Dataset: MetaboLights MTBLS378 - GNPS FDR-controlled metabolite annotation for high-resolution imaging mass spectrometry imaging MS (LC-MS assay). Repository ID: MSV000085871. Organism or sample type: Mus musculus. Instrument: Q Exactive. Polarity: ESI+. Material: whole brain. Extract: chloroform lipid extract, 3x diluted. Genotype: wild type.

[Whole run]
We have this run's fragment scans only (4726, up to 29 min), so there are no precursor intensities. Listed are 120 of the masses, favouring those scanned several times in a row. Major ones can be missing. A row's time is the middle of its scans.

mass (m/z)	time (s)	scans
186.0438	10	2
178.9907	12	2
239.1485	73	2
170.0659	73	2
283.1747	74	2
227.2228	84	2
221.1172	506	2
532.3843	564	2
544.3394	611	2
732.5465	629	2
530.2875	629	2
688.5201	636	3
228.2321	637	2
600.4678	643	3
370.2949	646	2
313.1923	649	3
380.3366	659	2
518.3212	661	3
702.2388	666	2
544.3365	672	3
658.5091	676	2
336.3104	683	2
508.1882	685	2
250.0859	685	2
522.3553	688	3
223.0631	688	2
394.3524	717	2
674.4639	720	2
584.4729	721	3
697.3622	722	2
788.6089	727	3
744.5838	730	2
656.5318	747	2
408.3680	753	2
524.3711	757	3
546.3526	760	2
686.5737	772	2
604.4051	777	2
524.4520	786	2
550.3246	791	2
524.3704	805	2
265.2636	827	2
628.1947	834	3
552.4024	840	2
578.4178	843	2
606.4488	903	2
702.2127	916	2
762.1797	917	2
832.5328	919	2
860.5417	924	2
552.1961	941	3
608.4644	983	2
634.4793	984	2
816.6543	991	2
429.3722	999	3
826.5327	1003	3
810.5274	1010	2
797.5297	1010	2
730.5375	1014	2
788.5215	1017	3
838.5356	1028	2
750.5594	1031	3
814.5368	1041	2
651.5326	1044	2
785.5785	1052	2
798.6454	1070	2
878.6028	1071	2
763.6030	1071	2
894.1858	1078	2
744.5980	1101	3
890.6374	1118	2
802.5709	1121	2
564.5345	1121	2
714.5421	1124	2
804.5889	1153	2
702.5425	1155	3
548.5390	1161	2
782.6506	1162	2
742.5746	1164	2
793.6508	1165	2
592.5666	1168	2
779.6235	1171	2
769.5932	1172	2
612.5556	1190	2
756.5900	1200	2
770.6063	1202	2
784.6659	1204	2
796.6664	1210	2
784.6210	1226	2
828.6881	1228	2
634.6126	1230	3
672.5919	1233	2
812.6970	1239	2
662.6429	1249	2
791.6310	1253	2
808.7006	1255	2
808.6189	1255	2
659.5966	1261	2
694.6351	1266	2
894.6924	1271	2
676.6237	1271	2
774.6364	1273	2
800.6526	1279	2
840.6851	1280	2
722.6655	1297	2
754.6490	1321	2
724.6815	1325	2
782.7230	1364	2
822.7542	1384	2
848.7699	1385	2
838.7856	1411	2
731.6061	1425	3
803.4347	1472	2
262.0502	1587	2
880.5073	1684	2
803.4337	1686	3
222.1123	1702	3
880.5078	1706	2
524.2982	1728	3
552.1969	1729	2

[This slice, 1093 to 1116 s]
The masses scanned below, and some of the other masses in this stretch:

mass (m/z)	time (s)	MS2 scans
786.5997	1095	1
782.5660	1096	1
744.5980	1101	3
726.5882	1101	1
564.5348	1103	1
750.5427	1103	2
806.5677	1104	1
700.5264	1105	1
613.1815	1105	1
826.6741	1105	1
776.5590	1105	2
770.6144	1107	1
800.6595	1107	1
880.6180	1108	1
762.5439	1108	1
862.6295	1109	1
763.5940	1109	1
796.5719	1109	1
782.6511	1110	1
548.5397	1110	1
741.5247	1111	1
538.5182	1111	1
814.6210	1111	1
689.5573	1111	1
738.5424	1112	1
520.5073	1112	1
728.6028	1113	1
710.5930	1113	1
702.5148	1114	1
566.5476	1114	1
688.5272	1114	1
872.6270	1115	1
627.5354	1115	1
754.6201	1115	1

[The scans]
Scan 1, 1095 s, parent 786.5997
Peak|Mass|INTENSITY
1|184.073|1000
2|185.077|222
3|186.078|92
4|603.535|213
Tentative composition C44H85NO8P+. Estimated probability 0.89. Likely class: Glycerophospholipids.
Peak assignments: 603.535: C39H71O4+

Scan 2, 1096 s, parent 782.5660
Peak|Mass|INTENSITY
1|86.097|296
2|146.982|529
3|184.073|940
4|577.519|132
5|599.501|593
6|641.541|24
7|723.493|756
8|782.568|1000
Ion formula C42H82NNaO8P+; adduct and structure open. Estimated probability 0.97. Likely class: Glycerophospholipids.
Peak assignments: 86.097: C5H12N+; 146.982: C2H5NaO4P+; 723.493: C39H73NaO8P+; 782.568: C42H82NNaO8P+ (precursor)

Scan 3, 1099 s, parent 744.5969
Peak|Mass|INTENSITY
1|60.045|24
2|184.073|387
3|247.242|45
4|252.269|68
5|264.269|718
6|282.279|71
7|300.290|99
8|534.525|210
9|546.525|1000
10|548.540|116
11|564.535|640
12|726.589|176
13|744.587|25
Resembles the [M+H]+ spectrum of HexCer 35:1;O2 (m/z 714.5878); the precursor differs by +CH2O. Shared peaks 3, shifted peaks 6. So [M+H]+ of C42H81NO9. Treat the relationship as a lead only.
Peak assignments: 252.269: C17H34N+; 264.269: C18H34N+; 282.279: C18H36NO+; 300.290: C18H38NO2+; 534.525: C35H68NO2+; 546.525: C36H68NO2+; 548.540: C36H70NO2+; 564.535: C36H70NO3+

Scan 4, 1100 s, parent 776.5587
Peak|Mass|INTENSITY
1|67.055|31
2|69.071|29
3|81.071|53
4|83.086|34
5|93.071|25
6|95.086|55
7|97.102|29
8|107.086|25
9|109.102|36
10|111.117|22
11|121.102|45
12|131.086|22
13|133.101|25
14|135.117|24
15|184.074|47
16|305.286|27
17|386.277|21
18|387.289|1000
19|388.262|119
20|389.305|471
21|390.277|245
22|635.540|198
Ion C45H79NO7P+, likely [M+H]+ of C45H78NO7P; structure open. Estimated probability 0.94. Likely class: Glycerophospholipids.
Peak assignments: 81.071: C6H9+; 95.086: C7H11+; 121.102: C9H13+; 387.289: C25H39O3+; 388.262: C20H39NO4P+; 389.305: C25H41O3+; 390.277: C20H41NO4P+; 635.540: C43H71O3+

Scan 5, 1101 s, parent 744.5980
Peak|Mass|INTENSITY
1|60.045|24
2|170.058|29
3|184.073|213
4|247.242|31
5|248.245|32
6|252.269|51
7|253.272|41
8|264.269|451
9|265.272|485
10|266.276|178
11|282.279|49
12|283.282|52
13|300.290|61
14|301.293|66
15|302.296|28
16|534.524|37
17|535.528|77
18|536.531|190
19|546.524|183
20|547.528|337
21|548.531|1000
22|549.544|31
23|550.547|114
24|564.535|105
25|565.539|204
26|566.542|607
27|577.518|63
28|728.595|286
Probably HexCer 36:1;O3, C42H81NO9, as [M+H]+. Estimated probability 0.89.
Peak assignments: 252.269: C17H34N+; 264.269: C18H34N+; 282.279: C18H36NO+; 300.290: C18H38NO2+; 536.531: C39H68+•; 546.524: C36H68NO2+; 548.531: C40H68+•; 550.547: C40H70+•; 564.535: C36H70NO3+; 566.542: C40H70O+•; 577.518: C37H69O4+

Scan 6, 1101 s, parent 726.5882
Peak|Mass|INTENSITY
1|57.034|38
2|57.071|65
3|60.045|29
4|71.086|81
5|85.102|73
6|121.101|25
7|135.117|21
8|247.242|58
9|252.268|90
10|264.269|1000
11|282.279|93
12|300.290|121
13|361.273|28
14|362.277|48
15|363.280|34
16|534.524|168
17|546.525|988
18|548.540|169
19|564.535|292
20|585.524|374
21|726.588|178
Appears at about the same time as scan 5, and the two masses fit one molecule, C42H81NO9, as [M+H]+ there and [M+H-H2O]+ here. From this scan alone: [M+H]+ of HexCer 18:1;O2/18:1, C42H79NO8 (rule-based lipid annotation). Double-bond positions are not determined.
Peak assignments: 57.071: C4H9+; 71.086: C5H11+; 85.102: C6H13+; 247.242: C18H31+; 252.268: C17H34N+; 264.269: C18H34N+; 282.279: C18H36NO+; 300.290: C18H38NO2+; 534.524: C35H68NO2+; 546.525: C36H68NO2+; 548.540: C36H70NO2+; 564.535: C36H70NO3+; 585.524: C39H69O3+; 726.588: C42H80NO8+ (precursor)

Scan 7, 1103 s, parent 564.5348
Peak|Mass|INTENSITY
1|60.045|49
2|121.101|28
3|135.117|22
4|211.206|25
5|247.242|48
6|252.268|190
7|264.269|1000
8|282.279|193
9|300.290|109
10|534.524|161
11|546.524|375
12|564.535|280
[M+H]+ of Cer 18:1;O2/18:1, C36H69NO3 (rule-based lipid annotation).
Peak assignments: 60.045: C2H6NO+; 247.242: C18H31+; 252.268: C17H34N+; 264.269: C18H34N+; 282.279: C18H36NO+; 300.290: C18H38NO2+; 534.524: C35H68NO2+; 546.524: C36H68NO2+; 564.535: C36H70NO3+ (precursor)

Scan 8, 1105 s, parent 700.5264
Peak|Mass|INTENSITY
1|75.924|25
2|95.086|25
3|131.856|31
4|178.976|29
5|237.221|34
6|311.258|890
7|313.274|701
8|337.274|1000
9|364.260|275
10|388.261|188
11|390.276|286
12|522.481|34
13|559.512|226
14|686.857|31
Ion C39H75NO7P+, likely [M+H]+ of C39H74NO7P; structure open. Estimated probability 0.94. Likely class: Glycerophospholipids.
Peak assignments: 311.258: C19H35O3+; 313.274: C19H37O3+; 337.274: C21H37O3+; 364.260: C18H39NO4P+; 388.261: C20H39NO4P+; 390.276: C20H41NO4P+

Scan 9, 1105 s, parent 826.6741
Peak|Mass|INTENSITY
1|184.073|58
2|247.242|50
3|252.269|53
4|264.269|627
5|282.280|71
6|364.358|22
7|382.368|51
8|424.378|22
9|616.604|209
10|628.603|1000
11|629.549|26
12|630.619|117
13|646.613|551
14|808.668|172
Ion C48H92NO9+, likely [M+H]+ of C48H91NO9; structure open. Estimated probability 0.94.
Peak assignments: 247.242: C18H31+; 252.269: C17H34N+; 264.269: C18H34N+; 282.280: C18H36NO+; 382.368: C24H48NO2+; 616.604: C41H78NO2+; 628.603: C42H78NO2+; 630.619: C42H80NO2+; 646.613: C42H80NO3+; 808.668: C48H90NO8+

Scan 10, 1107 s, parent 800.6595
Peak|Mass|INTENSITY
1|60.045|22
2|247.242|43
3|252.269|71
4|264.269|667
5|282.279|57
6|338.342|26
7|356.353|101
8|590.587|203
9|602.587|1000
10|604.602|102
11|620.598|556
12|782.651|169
Ion C46H90NO9+, likely [M+H]+ of C46H89NO9; structure open. Estimated probability 0.97. Likely class: Fatty Acyls.
Peak assignments: 247.242: C18H31+; 252.269: C17H34N+; 264.269: C18H34N+; 282.279: C18H36NO+; 356.353: C22H46NO2+; 590.587: C39H76NO2+; 602.587: C40H76NO2+; 604.602: C40H78NO2+; 620.598: C40H78NO3+; 782.651: C46H88NO8+

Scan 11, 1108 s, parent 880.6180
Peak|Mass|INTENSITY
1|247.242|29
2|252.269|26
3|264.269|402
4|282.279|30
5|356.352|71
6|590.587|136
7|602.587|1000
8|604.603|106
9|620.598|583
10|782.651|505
Ion C46H90NO12S+, likely [M+H]+ of C46H89NO12S; structure open. Estimated probability 0.93. Likely class: Sphingolipids.
Peak assignments: 264.269: C18H34N+; 356.352: C22H46NO2+; 590.587: C39H76NO2+; 602.587: C40H76NO2+; 604.603: C40H78NO2+; 620.598: C40H78NO3+; 782.651: C46H88NO8+

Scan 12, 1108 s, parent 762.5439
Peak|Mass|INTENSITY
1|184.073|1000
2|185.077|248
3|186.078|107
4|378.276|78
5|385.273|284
Lipid: PC O-36:7 (C44H76NO7P, [M+H]+).
Peak assignments: 378.276: C19H41NO4P+; 385.273: C25H37O3+

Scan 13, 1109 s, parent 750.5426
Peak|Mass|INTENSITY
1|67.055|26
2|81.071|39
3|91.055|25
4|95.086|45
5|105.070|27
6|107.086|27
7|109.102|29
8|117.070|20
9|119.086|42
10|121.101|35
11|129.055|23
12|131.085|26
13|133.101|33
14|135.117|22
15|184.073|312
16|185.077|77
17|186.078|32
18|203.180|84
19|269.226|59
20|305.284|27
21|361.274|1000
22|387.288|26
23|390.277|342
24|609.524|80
Ion formula C43H77NO7P+; adduct and structure open. Estimated probability 0.99. Likely class: Glycerophospholipids.
Peak assignments: 95.086: C7H11+; 119.086: C9H11+; 203.180: C15H23+; 269.226: C20H29+; 361.274: C23H37O3+; 390.277: C20H41NO4P+; 609.524: C41H69O3+

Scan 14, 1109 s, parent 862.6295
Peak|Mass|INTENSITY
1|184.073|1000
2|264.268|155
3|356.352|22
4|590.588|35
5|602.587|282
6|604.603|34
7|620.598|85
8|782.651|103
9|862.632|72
phosphatidylcholine; PC 42:6; C50H88NO8P; [M+H]+. Only the total of carbons and double bonds is known.
Peak assignments: 264.268: C18H34N+; 602.587: C40H76NO2+; 620.598: C40H78NO3+; 862.632: C50H89NO8P+ (precursor)

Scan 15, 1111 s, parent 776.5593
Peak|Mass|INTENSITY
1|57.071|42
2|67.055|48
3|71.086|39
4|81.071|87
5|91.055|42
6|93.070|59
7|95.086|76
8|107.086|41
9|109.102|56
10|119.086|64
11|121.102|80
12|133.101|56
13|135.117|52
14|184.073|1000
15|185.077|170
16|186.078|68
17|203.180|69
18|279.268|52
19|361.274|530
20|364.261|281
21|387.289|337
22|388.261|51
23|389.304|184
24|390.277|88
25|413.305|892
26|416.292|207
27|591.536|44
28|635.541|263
Ion formula C45H79NO7P+; adduct and structure open. Estimated probability 0.99. Likely class: Glycerophospholipids.
Peak assignments: 57.071: C4H9+; 67.055: C5H7+; 81.071: C6H9+; 91.055: C7H7+; 93.070: C7H9+; 95.086: C7H11+; 107.086: C8H11+; 109.102: C8H13+; 119.086: C9H11+; 121.102: C9H13+; 133.101: C10H13+; 135.117: C10H15+; 203.180: C15H23+; 279.268: C19H35O+; 361.274: C23H37O3+; 364.261: C18H39NO4P+; 387.289: C25H39O3+; 388.261: C20H39NO4P+; 389.304: C25H41O3+; 390.277: C20H41NO4P+; 413.305: C27H41O3+; 416.292: C22H43NO4P+; 591.536: C38H71O4+; 635.541: C43H71O3+

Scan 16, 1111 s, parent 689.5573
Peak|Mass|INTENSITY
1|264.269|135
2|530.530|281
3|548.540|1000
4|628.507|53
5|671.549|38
Ion C38H78N2O6P+, likely [M+H]+ of C38H77N2O6P; structure open. Estimated probability 0.98. Likely class: Organic phosphoric acids and derivatives.
Peak assignments: 264.269: C18H34N+; 530.530: C36H68NO+; 548.540: C36H70NO2+; 628.507: C36H71NO5P+

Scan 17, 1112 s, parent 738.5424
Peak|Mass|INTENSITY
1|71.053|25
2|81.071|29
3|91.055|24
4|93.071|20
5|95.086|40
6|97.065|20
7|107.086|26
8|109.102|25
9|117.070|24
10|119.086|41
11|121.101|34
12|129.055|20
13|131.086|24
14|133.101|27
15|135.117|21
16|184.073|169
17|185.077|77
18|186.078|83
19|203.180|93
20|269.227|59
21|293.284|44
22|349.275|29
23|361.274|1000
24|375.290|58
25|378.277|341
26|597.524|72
Ion formula C42H77NO7P+; adduct and structure open. Estimated probability 1.00. Likely class: Glycerophospholipids.
Peak assignments: 95.086: C7H11+; 119.086: C9H11+; 203.180: C15H23+; 269.227: C20H29+; 293.284: C20H37O+; 361.274: C23H37O3+; 375.290: C24H39O3+; 378.277: C19H41NO4P+; 597.524: C40H69O3+

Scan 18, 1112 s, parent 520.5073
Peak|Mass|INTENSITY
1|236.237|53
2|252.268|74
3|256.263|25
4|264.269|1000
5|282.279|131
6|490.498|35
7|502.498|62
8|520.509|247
Ion formula C34H66NO2+; adduct and structure open. Estimated probability 1.00. Likely class: Sphingolipids.
Peak assignments: 236.237: C16H30N+; 252.268: C17H34N+; 264.269: C18H34N+; 282.279: C18H36NO+; 502.498: C34H64NO+; 520.509: C34H66NO2+ (precursor)

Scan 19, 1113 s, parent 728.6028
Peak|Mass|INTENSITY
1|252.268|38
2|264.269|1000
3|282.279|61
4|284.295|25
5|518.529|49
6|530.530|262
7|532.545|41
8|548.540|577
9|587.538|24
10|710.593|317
The fragments point to hexosylceramide: HexCer 18:1;O2/18:0, C42H81NO8, [M+H]+. Double-bond positions are not determined.
Peak assignments: 264.269: C18H34N+; 282.279: C18H36NO+; 518.529: C35H68NO+; 530.530: C36H68NO+; 532.545: C36H70NO+; 548.540: C36H70NO2+; 710.593: C42H80NO7+

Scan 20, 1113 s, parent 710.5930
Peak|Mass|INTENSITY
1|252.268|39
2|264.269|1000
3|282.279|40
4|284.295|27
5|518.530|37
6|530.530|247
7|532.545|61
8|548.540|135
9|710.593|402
Elutes with scan 19, and the two masses fit one molecule, C42H81NO8, as [M+H]+ there and [M+H-H2O]+ here. So this ion is probably C42H80NO7+.
Peak assignments: 264.269: C18H34N+; 530.530: C36H68NO+; 532.545: C36H70NO+; 548.540: C36H70NO2+; 710.593: C42H80NO7+ (precursor)

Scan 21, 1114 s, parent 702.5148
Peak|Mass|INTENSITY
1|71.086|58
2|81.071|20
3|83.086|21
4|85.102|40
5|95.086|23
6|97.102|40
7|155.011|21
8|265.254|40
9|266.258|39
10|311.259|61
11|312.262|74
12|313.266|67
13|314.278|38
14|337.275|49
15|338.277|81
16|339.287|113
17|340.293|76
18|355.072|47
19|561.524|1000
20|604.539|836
Probably PA 36:2, C39H73O8P, as [M+H]+. What was isolated is the M+1 isotope of that ion. Estimated probability 0.81.

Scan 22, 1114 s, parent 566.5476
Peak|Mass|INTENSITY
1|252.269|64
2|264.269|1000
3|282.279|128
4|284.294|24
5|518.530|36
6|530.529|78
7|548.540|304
Fragments are those of a ceramide. Mass fits Cer 18:1;O2/18:0, C36H71NO3, as [M+H]+.
Peak assignments: 252.269: C17H34N+; 264.269: C18H34N+; 282.279: C18H36NO+; 530.529: C36H68NO+; 548.540: C36H70NO2+

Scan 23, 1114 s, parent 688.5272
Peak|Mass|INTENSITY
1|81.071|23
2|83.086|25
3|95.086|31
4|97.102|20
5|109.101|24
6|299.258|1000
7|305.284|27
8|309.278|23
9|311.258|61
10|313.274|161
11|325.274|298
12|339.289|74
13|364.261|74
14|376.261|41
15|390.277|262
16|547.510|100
Ion C38H75NO7P+, likely [M+H]+ of C38H74NO7P; structure open. Estimated probability 0.95. Likely class: Glycerophospholipids.
Peak assignments: 299.258: C18H35O3+; 311.258: C19H35O3+; 313.274: C19H37O3+; 325.274: C20H37O3+; 339.289: C21H39O3+; 364.261: C18H39NO4P+; 376.261: C19H39NO4P+; 390.277: C20H41NO4P+; 547.510: C36H67O3+

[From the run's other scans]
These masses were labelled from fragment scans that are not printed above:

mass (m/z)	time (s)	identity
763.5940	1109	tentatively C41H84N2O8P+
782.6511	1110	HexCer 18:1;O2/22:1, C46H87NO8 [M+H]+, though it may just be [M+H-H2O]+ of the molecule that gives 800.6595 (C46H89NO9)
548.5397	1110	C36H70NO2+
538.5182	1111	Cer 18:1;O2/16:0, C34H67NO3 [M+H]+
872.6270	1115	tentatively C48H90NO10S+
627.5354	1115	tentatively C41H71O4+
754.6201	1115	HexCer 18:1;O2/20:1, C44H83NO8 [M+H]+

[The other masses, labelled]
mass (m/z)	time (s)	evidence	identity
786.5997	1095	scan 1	tentatively C44H85NO8P+
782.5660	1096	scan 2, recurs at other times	C42H82NNaO8P+ (perhaps background, or a peak's tail)
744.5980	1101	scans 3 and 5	likely HexCer 36:1;O3, C42H81NO9 [M+H]+
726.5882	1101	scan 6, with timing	HexCer 18:1;O2/18:1, C42H79NO8 [M+H]+, though it may just be [M+H-H2O]+ of the molecule that gives 744.5980 (likely HexCer 36:1;O3)
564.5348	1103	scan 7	Cer 18:1;O2/18:1, C36H69NO3 [M+H]+
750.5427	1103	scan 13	C43H77NO7P+
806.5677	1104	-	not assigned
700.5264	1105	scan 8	probably C39H74NO7P [M+H]+
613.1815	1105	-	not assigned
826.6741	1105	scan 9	probably C48H91NO9 [M+H]+
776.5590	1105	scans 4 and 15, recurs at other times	probably C45H78NO7P [M+H]+ (perhaps background, or a peak's tail)
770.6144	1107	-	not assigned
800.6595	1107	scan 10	probably C46H89NO9 [M+H]+
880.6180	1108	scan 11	probably C46H89NO12S [M+H]+
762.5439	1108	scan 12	PC O-36:7, C44H76NO7P [M+H]+
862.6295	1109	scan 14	PC 42:6, C50H88NO8P [M+H]+
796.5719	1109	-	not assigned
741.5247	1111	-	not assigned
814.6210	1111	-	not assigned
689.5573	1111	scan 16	probably C38H77N2O6P [M+H]+
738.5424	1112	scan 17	C42H77NO7P+
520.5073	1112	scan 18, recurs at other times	C34H66NO2+ (perhaps background, or a peak's tail)
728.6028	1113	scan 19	HexCer 18:1;O2/18:0, C42H81NO8 [M+H]+
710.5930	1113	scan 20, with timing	probably [M+H-H2O]+ of the molecule that gives 728.6028 (HexCer 18:1;O2/18:0)
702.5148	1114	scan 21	perhaps an isotope peak of C39H74O8P+
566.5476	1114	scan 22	Cer 18:1;O2/18:0, C36H71NO3 [M+H]+
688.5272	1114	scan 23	probably C38H74NO7P [M+H]+

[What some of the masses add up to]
- At 1113 s, 2 masses probably come from one molecule, HexCer 18:1;O2/18:0 (C42H81NO8): 728.6028 [M+H]+ and 710.5930 [M+H-H2O]+.